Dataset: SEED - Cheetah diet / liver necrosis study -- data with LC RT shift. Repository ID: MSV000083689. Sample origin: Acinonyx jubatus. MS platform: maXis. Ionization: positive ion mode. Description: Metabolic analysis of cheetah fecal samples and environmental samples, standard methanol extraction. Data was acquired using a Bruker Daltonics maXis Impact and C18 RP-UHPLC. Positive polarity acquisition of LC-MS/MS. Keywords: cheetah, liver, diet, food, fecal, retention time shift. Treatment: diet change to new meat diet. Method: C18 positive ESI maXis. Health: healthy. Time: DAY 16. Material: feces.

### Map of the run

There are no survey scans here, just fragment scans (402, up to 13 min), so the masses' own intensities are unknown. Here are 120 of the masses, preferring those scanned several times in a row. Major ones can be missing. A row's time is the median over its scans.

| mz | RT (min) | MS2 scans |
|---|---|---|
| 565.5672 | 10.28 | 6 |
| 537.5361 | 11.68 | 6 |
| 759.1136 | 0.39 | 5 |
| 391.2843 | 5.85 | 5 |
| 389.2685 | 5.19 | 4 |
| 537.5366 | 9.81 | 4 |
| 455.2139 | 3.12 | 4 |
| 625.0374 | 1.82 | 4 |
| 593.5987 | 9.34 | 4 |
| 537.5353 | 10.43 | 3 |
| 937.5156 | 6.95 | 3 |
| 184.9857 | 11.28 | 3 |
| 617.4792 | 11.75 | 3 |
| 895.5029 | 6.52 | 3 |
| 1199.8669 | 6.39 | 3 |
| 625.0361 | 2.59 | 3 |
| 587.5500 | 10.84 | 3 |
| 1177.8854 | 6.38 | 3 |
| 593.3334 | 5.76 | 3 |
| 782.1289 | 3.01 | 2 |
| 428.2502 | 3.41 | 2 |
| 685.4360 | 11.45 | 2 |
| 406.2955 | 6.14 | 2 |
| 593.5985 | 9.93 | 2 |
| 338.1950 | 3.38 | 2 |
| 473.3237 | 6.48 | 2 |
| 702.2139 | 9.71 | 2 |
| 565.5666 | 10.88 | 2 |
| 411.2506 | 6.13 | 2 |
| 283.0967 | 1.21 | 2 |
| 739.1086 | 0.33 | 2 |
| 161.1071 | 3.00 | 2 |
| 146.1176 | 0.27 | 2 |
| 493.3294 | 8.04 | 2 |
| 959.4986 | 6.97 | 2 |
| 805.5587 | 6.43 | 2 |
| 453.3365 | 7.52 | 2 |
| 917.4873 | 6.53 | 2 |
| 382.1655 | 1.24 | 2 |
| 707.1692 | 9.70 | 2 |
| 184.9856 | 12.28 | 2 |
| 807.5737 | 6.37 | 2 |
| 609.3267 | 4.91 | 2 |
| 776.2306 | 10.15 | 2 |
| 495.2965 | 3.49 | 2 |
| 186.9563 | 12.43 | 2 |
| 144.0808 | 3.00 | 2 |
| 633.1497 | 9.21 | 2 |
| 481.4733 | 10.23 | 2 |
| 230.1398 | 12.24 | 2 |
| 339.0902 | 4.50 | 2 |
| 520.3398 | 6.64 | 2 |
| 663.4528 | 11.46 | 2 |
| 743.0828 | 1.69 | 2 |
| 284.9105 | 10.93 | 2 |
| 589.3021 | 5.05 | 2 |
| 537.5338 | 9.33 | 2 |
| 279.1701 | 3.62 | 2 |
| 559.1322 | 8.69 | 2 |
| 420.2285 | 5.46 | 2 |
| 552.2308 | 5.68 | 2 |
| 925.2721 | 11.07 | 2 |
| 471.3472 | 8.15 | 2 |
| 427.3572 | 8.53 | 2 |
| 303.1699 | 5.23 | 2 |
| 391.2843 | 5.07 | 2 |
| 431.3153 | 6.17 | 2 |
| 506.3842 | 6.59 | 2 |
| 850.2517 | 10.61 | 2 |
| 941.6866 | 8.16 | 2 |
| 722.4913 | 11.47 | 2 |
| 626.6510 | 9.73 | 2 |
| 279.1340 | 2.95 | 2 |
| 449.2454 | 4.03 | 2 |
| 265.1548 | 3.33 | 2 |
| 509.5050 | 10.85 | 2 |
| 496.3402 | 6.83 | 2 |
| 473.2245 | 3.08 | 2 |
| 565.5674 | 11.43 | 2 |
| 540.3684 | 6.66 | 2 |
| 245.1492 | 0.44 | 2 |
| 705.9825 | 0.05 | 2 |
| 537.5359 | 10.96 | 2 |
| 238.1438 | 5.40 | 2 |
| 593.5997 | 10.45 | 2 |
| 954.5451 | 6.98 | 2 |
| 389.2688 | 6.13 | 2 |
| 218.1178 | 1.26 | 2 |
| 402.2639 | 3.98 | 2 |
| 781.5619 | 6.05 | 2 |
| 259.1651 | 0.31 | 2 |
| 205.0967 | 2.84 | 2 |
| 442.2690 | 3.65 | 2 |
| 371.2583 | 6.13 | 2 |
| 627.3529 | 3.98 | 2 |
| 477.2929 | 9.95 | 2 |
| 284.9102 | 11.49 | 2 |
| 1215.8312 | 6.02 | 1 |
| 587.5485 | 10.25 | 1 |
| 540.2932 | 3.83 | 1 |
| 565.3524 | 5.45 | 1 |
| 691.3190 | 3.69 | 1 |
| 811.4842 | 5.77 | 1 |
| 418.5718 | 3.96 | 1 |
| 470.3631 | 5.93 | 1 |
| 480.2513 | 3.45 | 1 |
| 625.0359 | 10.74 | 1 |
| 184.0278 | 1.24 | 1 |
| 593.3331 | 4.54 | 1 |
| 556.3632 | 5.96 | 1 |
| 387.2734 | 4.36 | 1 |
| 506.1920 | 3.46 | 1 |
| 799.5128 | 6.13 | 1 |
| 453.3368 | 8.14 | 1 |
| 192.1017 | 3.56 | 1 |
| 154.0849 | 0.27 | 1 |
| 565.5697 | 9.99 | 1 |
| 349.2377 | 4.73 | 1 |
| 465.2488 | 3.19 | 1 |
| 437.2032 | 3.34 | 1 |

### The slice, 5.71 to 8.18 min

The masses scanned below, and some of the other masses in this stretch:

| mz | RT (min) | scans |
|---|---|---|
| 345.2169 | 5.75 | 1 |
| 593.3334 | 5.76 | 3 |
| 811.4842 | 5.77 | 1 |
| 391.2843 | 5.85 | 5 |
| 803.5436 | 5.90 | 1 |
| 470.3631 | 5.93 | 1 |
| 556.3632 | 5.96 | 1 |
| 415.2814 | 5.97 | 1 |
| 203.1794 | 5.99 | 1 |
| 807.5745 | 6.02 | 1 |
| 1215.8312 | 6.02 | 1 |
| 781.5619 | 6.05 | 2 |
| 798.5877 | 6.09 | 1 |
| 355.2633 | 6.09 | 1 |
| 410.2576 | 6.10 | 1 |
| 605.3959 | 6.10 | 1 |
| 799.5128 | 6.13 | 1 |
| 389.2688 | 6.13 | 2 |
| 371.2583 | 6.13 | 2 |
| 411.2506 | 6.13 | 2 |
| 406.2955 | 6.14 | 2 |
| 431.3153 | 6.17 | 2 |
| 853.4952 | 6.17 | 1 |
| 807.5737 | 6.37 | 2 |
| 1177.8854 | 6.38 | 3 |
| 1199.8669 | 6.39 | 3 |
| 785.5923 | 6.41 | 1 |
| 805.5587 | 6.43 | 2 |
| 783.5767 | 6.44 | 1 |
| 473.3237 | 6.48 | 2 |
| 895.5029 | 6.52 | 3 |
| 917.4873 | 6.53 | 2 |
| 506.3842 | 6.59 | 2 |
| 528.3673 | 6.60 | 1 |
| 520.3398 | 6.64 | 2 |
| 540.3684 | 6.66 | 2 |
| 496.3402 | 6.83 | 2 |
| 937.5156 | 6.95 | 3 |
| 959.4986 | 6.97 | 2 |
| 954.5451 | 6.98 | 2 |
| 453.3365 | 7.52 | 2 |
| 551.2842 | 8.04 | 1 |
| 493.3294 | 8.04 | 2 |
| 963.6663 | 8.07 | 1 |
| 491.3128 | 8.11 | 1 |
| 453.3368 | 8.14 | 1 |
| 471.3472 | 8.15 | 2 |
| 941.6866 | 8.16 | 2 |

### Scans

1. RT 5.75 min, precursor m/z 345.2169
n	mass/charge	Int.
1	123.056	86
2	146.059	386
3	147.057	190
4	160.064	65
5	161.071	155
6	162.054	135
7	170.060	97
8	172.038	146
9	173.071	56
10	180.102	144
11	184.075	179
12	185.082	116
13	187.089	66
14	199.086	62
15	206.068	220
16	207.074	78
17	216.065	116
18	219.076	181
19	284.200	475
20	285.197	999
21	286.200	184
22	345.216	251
C20H29N2O3+; most likely C20H28N2O3 as [M+H]+. No structure assigned.
Peak assignments: 123.056 = C6H7N2O+ | 146.059 = C9H8NO+ | 161.071 = C9H9N2O+ | 162.054 = C9H8NO2+ | 170.060 = C11H8NO+ | 173.071 = C10H9N2O+ | 180.102 = C10H14NO2+ | 184.075 = C12H10NO+ | 199.086 = C12H11N2O+ | 206.068 = C10H10N2O3+• | 216.065 = C12H10NO3+ | 219.076 = C11H11N2O3+ | 285.197 = C18H25N2O+ | 345.216 = C20H29N2O3+ precursor

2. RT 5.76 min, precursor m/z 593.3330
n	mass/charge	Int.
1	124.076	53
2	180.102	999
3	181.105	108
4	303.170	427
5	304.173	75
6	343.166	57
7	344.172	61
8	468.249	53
Tentatively Urobilinogen, CCC1=C(C)C(Cc2[nH]c(Cc3[nH]c(CC4NC(=O)C(C)=C4CC)c(C)c3CCC(=O)O)c(CCC(=O)O)c2C)NC1=O (C33H44N4O6, [M+H]+). Likely class: Tetrapyrroles and derivatives.
Ranked candidates for C33H44N4O6 [M+H]+: Urobilinogen, CCC1=C(C)C(Cc2[nH]c(Cc3[nH]c(CC4NC(=O)C(C)=C4CC)c(C)c3CCC(=O)O)c(CCC(=O)O)c2C)NC1=O 65% | CCC1=C(C)C(Cc2[nH]c(Cc3[nH]c(CC4NC(=O)C(CC)=C4C)c(C)c3CCC(=O)O)c(CCC(=O)O)c2C)NC1=O 6% | not listed 29%
Peak assignments: 124.076 = C7H10NO+ | 180.102 = C10H14NO2+ | 303.170 = C17H23N2O3+ | 343.166 = C19H23N2O4+ | 468.249 = C26H34N3O5+

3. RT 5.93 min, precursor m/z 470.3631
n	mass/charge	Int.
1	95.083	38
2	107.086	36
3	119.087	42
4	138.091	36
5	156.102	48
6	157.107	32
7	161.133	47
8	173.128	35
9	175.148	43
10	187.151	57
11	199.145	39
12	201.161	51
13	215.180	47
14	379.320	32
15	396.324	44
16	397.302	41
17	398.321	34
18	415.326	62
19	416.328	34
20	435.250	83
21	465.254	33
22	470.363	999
Best ion formula, uncertain: C30H48NO3+.

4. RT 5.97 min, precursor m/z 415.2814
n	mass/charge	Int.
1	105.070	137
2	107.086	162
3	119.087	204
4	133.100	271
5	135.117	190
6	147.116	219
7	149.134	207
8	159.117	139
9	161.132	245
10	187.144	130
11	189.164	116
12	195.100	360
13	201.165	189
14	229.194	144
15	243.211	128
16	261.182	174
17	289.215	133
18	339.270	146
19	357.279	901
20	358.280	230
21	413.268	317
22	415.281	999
[M+Na]+ of C24H40O4; probably Deoxycholic acid, CC(CCC(=O)O)C1CCC2C3CCC4CC(O)CCC4(C)C3CC(O)C12C or a near isomer. Likely class: Steroids and steroid derivatives.
Ranked candidates for C24H40O4 [M+Na]+: Deoxycholic acid, CC(CCC(=O)O)C1CCC2C3CCC4CC(O)CCC4(C)C3CC(O)C12C 48% | Isodeoxycholic acid, CC(CCC(=O)O)C1CCC2C3C(O)CC4CCCCC4(C)C3CC(O)C12C 9% | CC(CCC(=O)O)C1CCC2C3CCC4CC(O)CCC4(C)C3C(O)CC12C 7% | 3alpha,7alpha,12alpha-Trihydroxy-5beta-cholan-24-al, CC(CCC=O)C1CCC2C3C(O)CC4CC(O)CCC4(C)C3CC(O)C12C 5% | Avideoxycholic acid, CC(CCC(=O)O)C1C(O)CC2C3CCC4CC(O)CCC4(C)C3CCC21C 4% | not listed 27%
Peak assignments: 105.070 = C8H9+ | 107.086 = C8H11+ | 133.100 = C10H13+ | 135.117 = C10H15+ | 147.116 = C11H15+ | 159.117 = C12H15+ | 161.132 = C12H17+ | 189.164 = C14H21+ | 195.100 = C9H16NaO3+ | 201.165 = C15H21+ | 243.211 = C18H27+ | 261.182 = C15H26NaO2+ | 289.215 = C17H30NaO2+ | 357.279 = C24H37O2+ | 415.281 = C24H40NaO4+ precursor

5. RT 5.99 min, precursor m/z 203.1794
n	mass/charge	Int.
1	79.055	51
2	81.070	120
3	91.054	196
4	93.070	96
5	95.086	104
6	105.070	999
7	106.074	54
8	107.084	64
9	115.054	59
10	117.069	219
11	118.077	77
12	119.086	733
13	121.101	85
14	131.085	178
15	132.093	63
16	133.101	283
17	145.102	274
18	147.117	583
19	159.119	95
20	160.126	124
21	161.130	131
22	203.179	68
The ion is C15H23+.
Peak assignments: 79.055 = C6H7+ | 81.070 = C6H9+ | 91.054 = C7H7+ | 93.070 = C7H9+ | 95.086 = C7H11+ | 105.070 = C8H9+ | 117.069 = C9H9+ | 119.086 = C9H11+ | 121.101 = C9H13+ | 131.085 = C10H11+ | 133.101 = C10H13+ | 145.102 = C11H13+ | 147.117 = C11H15+ | 203.179 = C15H23+ precursor

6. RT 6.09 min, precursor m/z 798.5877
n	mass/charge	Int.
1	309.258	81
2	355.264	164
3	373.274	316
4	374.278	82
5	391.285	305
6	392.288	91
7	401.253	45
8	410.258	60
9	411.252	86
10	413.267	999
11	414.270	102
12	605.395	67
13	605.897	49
The ion is C48H80NO8+. This ion alone may not settle the call.

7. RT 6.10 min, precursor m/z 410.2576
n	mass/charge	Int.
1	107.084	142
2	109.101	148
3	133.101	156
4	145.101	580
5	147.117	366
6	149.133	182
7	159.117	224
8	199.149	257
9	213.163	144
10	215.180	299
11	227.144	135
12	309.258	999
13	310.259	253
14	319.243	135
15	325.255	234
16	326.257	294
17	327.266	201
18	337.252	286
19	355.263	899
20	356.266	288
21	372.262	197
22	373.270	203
Small ions: 159.117 C12H15+, 149.133 C11H17+, 147.117 C11H15+, 145.101 C11H13+, 133.101 C10H13+, 109.101 C8H13+.

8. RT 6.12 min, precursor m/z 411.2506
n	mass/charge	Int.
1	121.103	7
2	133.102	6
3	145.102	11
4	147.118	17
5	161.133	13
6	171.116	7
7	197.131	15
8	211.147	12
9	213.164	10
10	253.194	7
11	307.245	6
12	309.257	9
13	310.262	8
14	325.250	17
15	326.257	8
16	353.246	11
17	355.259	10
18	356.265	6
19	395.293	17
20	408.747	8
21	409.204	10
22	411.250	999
Tentatively 3,12-Diketocholanic acid, CC(CCC(=O)O)C1CCC2C3CCC4CC(=O)CCC4(C)C3CC(=O)C12C (C24H36O4, [M+Na]+).

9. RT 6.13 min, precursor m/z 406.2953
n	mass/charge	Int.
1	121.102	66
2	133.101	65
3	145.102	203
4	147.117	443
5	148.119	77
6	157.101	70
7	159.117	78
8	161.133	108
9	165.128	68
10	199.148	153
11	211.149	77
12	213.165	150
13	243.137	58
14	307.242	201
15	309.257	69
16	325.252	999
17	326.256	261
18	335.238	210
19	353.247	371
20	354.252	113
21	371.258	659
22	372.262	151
Elutes with scan 8, and the two masses fit one molecule, C24H36O4, as [M+Na]+ there and [M+NH4]+ here. That would make the ion C24H40NO4+.
Ranked candidates for C24H36O4 [M+NH4]+: 3,12-Diketocholanic acid, CC(CCC(=O)O)C1CCC2C3CCC4CC(=O)CCC4(C)C3CC(=O)C12C 45% | 3,7-Diketocholanic acid, CC(CCC(=O)O)C1CCC2C3C(=O)CC4CC(=O)CCC4(C)C3CCC12C 7% | not listed 48%
Peak assignments: 121.102 = C9H13+ | 133.101 = C10H13+ | 145.102 = C11H13+ | 147.117 = C11H15+ | 157.101 = C12H13+ | 159.117 = C12H15+ | 161.133 = C12H17+ | 165.128 = C11H17O+ | 199.148 = C15H19+ | 211.149 = C16H19+ | 307.242 = C23H31+ | 309.257 = C23H33+ | 335.238 = C24H31O+ | 353.247 = C24H33O2+ | 371.258 = C24H35O3+

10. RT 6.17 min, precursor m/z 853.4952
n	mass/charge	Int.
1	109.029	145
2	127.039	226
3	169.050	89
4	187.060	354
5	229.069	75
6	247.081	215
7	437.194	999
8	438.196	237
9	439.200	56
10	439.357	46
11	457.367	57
C45H73O15+; most likely C45H72O15 as [M+H]+. No structure assigned.

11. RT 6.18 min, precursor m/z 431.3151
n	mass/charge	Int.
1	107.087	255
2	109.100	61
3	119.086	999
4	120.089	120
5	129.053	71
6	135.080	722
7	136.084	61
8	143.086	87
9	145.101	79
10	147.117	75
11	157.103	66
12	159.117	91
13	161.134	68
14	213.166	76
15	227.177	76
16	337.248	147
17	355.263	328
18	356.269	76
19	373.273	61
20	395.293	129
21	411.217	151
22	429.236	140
C27H43O4+; most likely C27H42O4 as [M+H]+. No structure assigned.
Peak assignments: 109.100 = C8H13+ | 119.086 = C9H11+ | 135.080 = C9H11O+ | 143.086 = C11H11+ | 145.101 = C11H13+ | 147.117 = C11H15+ | 159.117 = C12H15+ | 355.263 = C24H35O2+ | 373.273 = C24H37O3+

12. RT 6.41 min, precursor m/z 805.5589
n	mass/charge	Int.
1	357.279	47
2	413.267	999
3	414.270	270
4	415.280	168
[M+Na]+ of C48H78O8; a weak lead is CC(CCC(=O)O)C1CCC2C3C(O)CC4CC(OC(=O)CCC(C)C5CCC6C7C(O)CC8CC(O)CCC8(C)C7CC(O)C56C)CCC4(C)C3CCC12C or something close to it. This ion alone may not settle the call.
Peak assignments: 357.279 = C24H37O2+ | 413.267 = C24H38NaO4+

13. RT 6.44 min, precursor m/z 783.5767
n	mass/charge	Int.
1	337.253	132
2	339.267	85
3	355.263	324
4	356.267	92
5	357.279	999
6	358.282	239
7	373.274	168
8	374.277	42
Elutes with scan 12, and the two masses fit one molecule, C48H78O8, as [M+Na]+ there and [M+H]+ here. [M+H]+ of C48H78O8; a weak lead is CC(CCC(=O)O)C1CCC2C3C(O)CC4CC(OC(=O)CCC(C)C5CCC6C7C(O)CC8CC(O)CCC8(C)C7CC(O)C56C)CCC4(C)C3CCC12C or something close to it.
Ranked candidates for C48H78O8 [M+H]+: CC(CCC(=O)O)C1CCC2C3C(O)CC4CC(OC(=O)CCC(C)C5CCC6C7C(O)CC8CC(O)CCC8(C)C7CC(O)C56C)CCC4(C)C3CCC12C 38% | CC(CCC(=O)OC1CCC2(C)C(C1)CC(O)C1C2CC(O)C2(C)C(C(C)CCC(=O)O)CCC12)C1CCC2C3CCC4CC(O)CCC4(C)C3CC(O)C12C 10% | CC(CCC(=O)OC1CCC2(C)C(C1)CC(O)C1C2CC(O)C2(C)C(C(C)CCC(=O)O)CCC12)C1CCC2C3C(O)CC4CC(O)CCC4(C)C3CCC12C 7% | not listed 45%
Peak assignments: 337.253 = C24H33O+ | 339.267 = C24H35O+ | 355.263 = C24H35O2+ | 357.279 = C24H37O2+ | 373.274 = C24H37O3+

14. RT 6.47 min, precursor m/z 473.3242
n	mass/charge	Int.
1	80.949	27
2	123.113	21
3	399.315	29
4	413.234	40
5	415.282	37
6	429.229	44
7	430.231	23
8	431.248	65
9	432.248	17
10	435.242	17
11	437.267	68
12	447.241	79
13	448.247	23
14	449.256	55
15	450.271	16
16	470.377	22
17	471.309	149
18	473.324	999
Best ion formula, uncertain: C27H46NaO5+. This scan alone may not settle the call.

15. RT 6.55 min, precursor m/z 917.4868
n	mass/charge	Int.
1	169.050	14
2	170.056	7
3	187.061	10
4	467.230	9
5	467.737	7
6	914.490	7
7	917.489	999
Best ion formula, uncertain: C47H74NaO16+. This scan alone may not settle the call.

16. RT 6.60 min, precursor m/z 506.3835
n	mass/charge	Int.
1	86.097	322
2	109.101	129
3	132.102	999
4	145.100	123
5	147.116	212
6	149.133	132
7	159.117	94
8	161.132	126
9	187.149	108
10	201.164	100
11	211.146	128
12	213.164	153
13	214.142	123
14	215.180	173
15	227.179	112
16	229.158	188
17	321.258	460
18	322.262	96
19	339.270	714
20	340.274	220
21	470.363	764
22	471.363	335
[M+H]+ of C30H51NO5; probably leucinodeoxycholic acid, CC(C)CC(NC(=O)CCC(C)C1CCC2C3CCC4CC(O)CCC4(C)C3CC(O)C12C)C(=O)O or a near isomer. Likely class: Steroids and steroid derivatives.
Peak assignments: 86.097 = C5H12N+ | 109.101 = C8H13+ | 132.102 = C6H14NO2+ | 147.116 = C11H15+ | 149.133 = C11H17+ | 159.117 = C12H15+ | 161.132 = C12H17+ | 201.164 = C15H21+ | 213.164 = C16H21+ | 215.180 = C16H23+ | 227.179 = C17H23+ | 229.158 = C16H21O+ | 470.363 = C30H48NO3+

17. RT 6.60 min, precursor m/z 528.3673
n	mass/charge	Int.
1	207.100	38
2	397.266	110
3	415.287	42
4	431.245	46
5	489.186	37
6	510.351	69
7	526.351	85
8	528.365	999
Appears at about the same time as scan 16, and the two masses fit one molecule, C30H51NO5, as [M+H]+ there and [M+Na]+ here. The ion is then C30H51NNaO5+.

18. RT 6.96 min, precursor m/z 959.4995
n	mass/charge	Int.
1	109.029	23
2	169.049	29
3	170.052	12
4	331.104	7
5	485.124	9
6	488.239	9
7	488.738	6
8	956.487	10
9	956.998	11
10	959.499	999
C49H76NaO17+; most likely C49H76O17 as [M+Na]+. No structure assigned. This ion alone may not settle the call.
Peak assignments: 109.029 = C6H5O2+ | 169.049 = C8H9O4+ | 485.124 = C28H21O8+ | 959.499 = C49H76NaO17+ precursor

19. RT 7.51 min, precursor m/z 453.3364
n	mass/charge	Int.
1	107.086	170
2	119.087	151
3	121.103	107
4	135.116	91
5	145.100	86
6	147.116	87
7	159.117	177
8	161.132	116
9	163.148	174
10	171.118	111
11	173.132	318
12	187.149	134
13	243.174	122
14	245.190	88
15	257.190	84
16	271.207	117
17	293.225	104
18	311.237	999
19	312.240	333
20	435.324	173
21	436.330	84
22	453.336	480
C30H45O3+; most likely C30H44O3 as [M+H]+. No structure assigned. Likely class: Prenol lipids.
Ranked candidates: CC(=CCCC(CO)C1CCC2(C)C3=C(CCC12C)C1(C)CCC(=O)C(C)(C)C1CC3)C(=O)O as [M+H-H2O]+ 9% | CC(=CC=CC(C)C1CCC2(C)C3CCC4C(C)(C)C(=O)CCC45CC35CCC12C)C(=O)O as [M+H]+ 7% | Ganodermalactone X, CC1=CCC(C(C)C2CCC3(C)C4=C(CCC23C)C2(C)CCC(=O)C(C)(C)C2CC4)OC1=O as [M+H]+ 7% | not listed 77%
Peak assignments: 107.086 = C8H11+ | 159.117 = C12H15+ | 161.132 = C12H17+ | 163.148 = C12H19+ | 171.118 = C13H15+ | 173.132 = C13H17+ | 187.149 = C14H19+ | 243.174 = C17H23O+ | 245.190 = C17H25O+ | 257.190 = C18H25O+ | 271.207 = C19H27O+ | 311.237 = C22H31O+ | 453.336 = C30H45O3+ precursor

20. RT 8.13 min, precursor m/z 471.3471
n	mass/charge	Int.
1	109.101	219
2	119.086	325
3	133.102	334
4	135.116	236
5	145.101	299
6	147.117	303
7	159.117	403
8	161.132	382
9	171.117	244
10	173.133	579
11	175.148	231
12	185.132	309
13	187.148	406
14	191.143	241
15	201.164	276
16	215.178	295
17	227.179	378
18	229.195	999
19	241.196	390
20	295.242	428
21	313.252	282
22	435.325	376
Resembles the [M+H]+ spectrum of Trametenolic acid (CC(C)=CCCC(C(=O)O)C1CCC2(C)C3=C(CCC12C)C1(C)CCC(O)C(C)(C)C1CC3, m/z 457.3676); the precursor differs by +O -H2. (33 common, 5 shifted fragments) Ion C30H47O4+, neutral C30H46O4. Probably CH2 oxidized to a carbonyl; the site is not known. Treat the relationship as a lead only.
Peak assignments: 109.101 = C8H13+ | 119.086 = C9H11+ | 133.102 = C10H13+ | 135.116 = C10H15+ | 145.101 = C11H13+ | 147.117 = C11H15+ | 159.117 = C12H15+ | 161.132 = C12H17+ | 171.117 = C13H15+ | 173.133 = C13H17+ | 175.148 = C13H19+ | 185.132 = C14H17+ | 187.148 = C14H19+ | 191.143 = C13H19O+ | 201.164 = C15H21+ | 227.179 = C17H23+ | 229.195 = C17H25+ | 241.196 = C18H25+ | 295.242 = C22H31+ | 313.252 = C22H33O+ | 435.325 = C30H43O2+

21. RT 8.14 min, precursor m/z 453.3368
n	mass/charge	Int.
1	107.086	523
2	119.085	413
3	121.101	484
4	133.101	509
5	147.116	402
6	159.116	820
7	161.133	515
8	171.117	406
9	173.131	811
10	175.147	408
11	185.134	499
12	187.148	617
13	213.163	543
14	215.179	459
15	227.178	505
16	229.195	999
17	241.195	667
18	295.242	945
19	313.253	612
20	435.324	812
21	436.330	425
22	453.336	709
Elutes with scan 20, and together they fit one molecule, C30H46O4, as [M+H]+ there and [M+H-H2O]+ here. So this ion is probably C30H45O3+.
Peak assignments: 107.086 = C8H11+ | 119.085 = C9H11+ | 121.101 = C9H13+ | 133.101 = C10H13+ | 147.116 = C11H15+ | 159.116 = C12H15+ | 161.133 = C12H17+ | 171.117 = C13H15+ | 175.147 = C13H19+ | 187.148 = C14H19+ | 213.163 = C16H21+ | 215.179 = C16H23+ | 229.195 = C17H25+ | 241.195 = C18H25+ | 295.242 = C22H31+ | 313.253 = C22H33O+ | 453.336 = C30H45O3+ precursor

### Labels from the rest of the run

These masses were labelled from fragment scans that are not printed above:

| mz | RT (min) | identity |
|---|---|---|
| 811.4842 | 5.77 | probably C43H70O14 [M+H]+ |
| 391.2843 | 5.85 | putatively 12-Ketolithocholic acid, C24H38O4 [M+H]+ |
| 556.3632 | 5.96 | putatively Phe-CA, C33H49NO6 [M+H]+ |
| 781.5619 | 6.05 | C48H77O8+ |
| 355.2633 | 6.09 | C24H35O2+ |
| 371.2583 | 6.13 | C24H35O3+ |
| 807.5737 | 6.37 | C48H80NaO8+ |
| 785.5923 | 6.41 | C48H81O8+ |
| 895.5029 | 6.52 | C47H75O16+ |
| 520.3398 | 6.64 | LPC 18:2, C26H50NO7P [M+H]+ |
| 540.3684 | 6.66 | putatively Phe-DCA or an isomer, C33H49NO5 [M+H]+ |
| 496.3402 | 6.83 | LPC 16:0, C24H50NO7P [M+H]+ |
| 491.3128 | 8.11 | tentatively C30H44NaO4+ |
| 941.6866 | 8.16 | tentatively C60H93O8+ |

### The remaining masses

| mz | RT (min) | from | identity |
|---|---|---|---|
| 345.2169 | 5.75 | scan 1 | probably C20H28N2O3 [M+H]+ |
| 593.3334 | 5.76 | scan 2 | tentatively Urobilinogen, C33H44N4O6 [M+H]+ |
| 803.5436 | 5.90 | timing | probably [2M+Na]+ of the molecule that gives 391.2843 (putatively 12-Ketolithocholic acid) |
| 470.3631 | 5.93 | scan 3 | tentatively C30H48NO3+ |
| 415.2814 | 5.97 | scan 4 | likely Deoxycholic acid or an isomer, C24H40O4 [M+Na]+ |
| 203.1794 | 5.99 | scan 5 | C15H23+ |
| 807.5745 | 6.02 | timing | probably [2M+Na]+ of the molecule that gives 415.2814 (likely Deoxycholic acid or an isomer) |
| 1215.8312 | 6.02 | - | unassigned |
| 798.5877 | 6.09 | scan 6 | probably C48H80NO8+ |
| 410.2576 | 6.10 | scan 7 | unassigned |
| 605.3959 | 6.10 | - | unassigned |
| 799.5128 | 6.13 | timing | probably [2M+Na]+ of the molecule that gives 411.2506 (tentatively 3,12-Diketocholanic acid) |
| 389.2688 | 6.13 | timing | probably [M+H]+ of the molecule that gives 411.2506 (tentatively 3,12-Diketocholanic acid) |
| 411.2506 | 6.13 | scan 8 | tentatively 3,12-Diketocholanic acid, C24H36O4 [M+Na]+ |
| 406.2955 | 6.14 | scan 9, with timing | probably [M+NH4]+ of the molecule that gives 411.2506 (tentatively 3,12-Diketocholanic acid) |
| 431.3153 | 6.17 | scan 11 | probably C27H42O4 [M+H]+ |
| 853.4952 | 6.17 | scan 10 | probably C45H72O15 [M+H]+ |
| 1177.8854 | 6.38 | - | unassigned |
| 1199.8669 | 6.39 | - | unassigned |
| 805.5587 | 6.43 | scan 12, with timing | probably [M+Na]+ of the molecule that gives 783.5767 (C48H78O8) |
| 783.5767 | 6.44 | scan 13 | tentatively CC(CCC(=O)O)C1CCC2C3C(O)CC4CC(OC(=O)CCC(C)C5CCC6C7C(O)CC8CC(O)CCC8(C)C7CC(O)C56C)CCC4(C)C3CCC12C or an isomer, C48H78O8 [M+H]+ |
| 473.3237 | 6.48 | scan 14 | tentatively C27H46NaO5+ |
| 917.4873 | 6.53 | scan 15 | tentatively C47H74NaO16+ |
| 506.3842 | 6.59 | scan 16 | likely leucinodeoxycholic acid or an isomer, C30H51NO5 [M+H]+ |
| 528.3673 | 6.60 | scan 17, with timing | probably [M+Na]+ of the molecule that gives 506.3842 (likely leucinodeoxycholic acid or an isomer) |
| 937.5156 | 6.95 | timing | probably [M+H]+ of the molecule that gives 959.4986 (C49H76O17) |
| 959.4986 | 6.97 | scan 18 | probably C49H76O17 [M+Na]+ |
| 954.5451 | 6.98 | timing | probably [M+NH4]+ of the molecule that gives 959.4986 (C49H76O17) |
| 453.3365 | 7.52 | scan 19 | probably C30H44O3 [M+H]+ |
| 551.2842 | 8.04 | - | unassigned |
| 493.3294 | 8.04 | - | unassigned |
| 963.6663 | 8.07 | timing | probably [2M+Na]+ of the molecule that gives 471.3472 (C30H46O4) |
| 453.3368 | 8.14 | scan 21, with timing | probably [M+H-H2O]+ of the molecule that gives 471.3472 (C30H46O4) |
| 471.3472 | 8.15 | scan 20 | probably C30H46O4 [M+H]+ |

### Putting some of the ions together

- At 5.85 min, 2 masses probably come from one molecule, putatively 12-Ketolithocholic acid (C24H38O4): 391.2843 [M+H]+ and 803.5436 [2M+Na]+.
- At 5.97 min, 2 masses probably come from one molecule, likely Deoxycholic acid or an isomer (C24H40O4): 415.2814 [M+Na]+ and 807.5745 [2M+Na]+.
- At 6.13 min, 4 masses probably come from one molecule, tentatively 3,12-Diketocholanic acid (C24H36O4): 411.2506 [M+Na]+, 389.2688 [M+H]+, 406.2955 [M+NH4]+ and 799.5128 [2M+Na]+.
- At 6.44 min, 2 masses probably come from one molecule, tentatively CC(CCC(=O)O)C1CCC2C3C(O)CC4CC(OC(=O)CCC(C)C5CCC6C7C(O)CC8CC(O)CCC8(C)C7CC(O)C56C)CCC4(C)C3CCC12C or an isomer (C48H78O8): 783.5767 [M+H]+ and 805.5587 [M+Na]+.
- At 6.59 min, 2 masses probably come from one molecule, likely leucinodeoxycholic acid or an isomer (C30H51NO5): 506.3842 [M+H]+ and 528.3673 [M+Na]+.
- At 6.97 min, 3 masses probably come from one molecule, C49H76O17: 959.4986 [M+Na]+, 937.5156 [M+H]+ and 954.5451 [M+NH4]+.
- At 8.15 min, 3 masses probably come from one molecule, C30H46O4: 471.3472 [M+H]+, 453.3368 [M+H-H2O]+ and 963.6663 [2M+Na]+.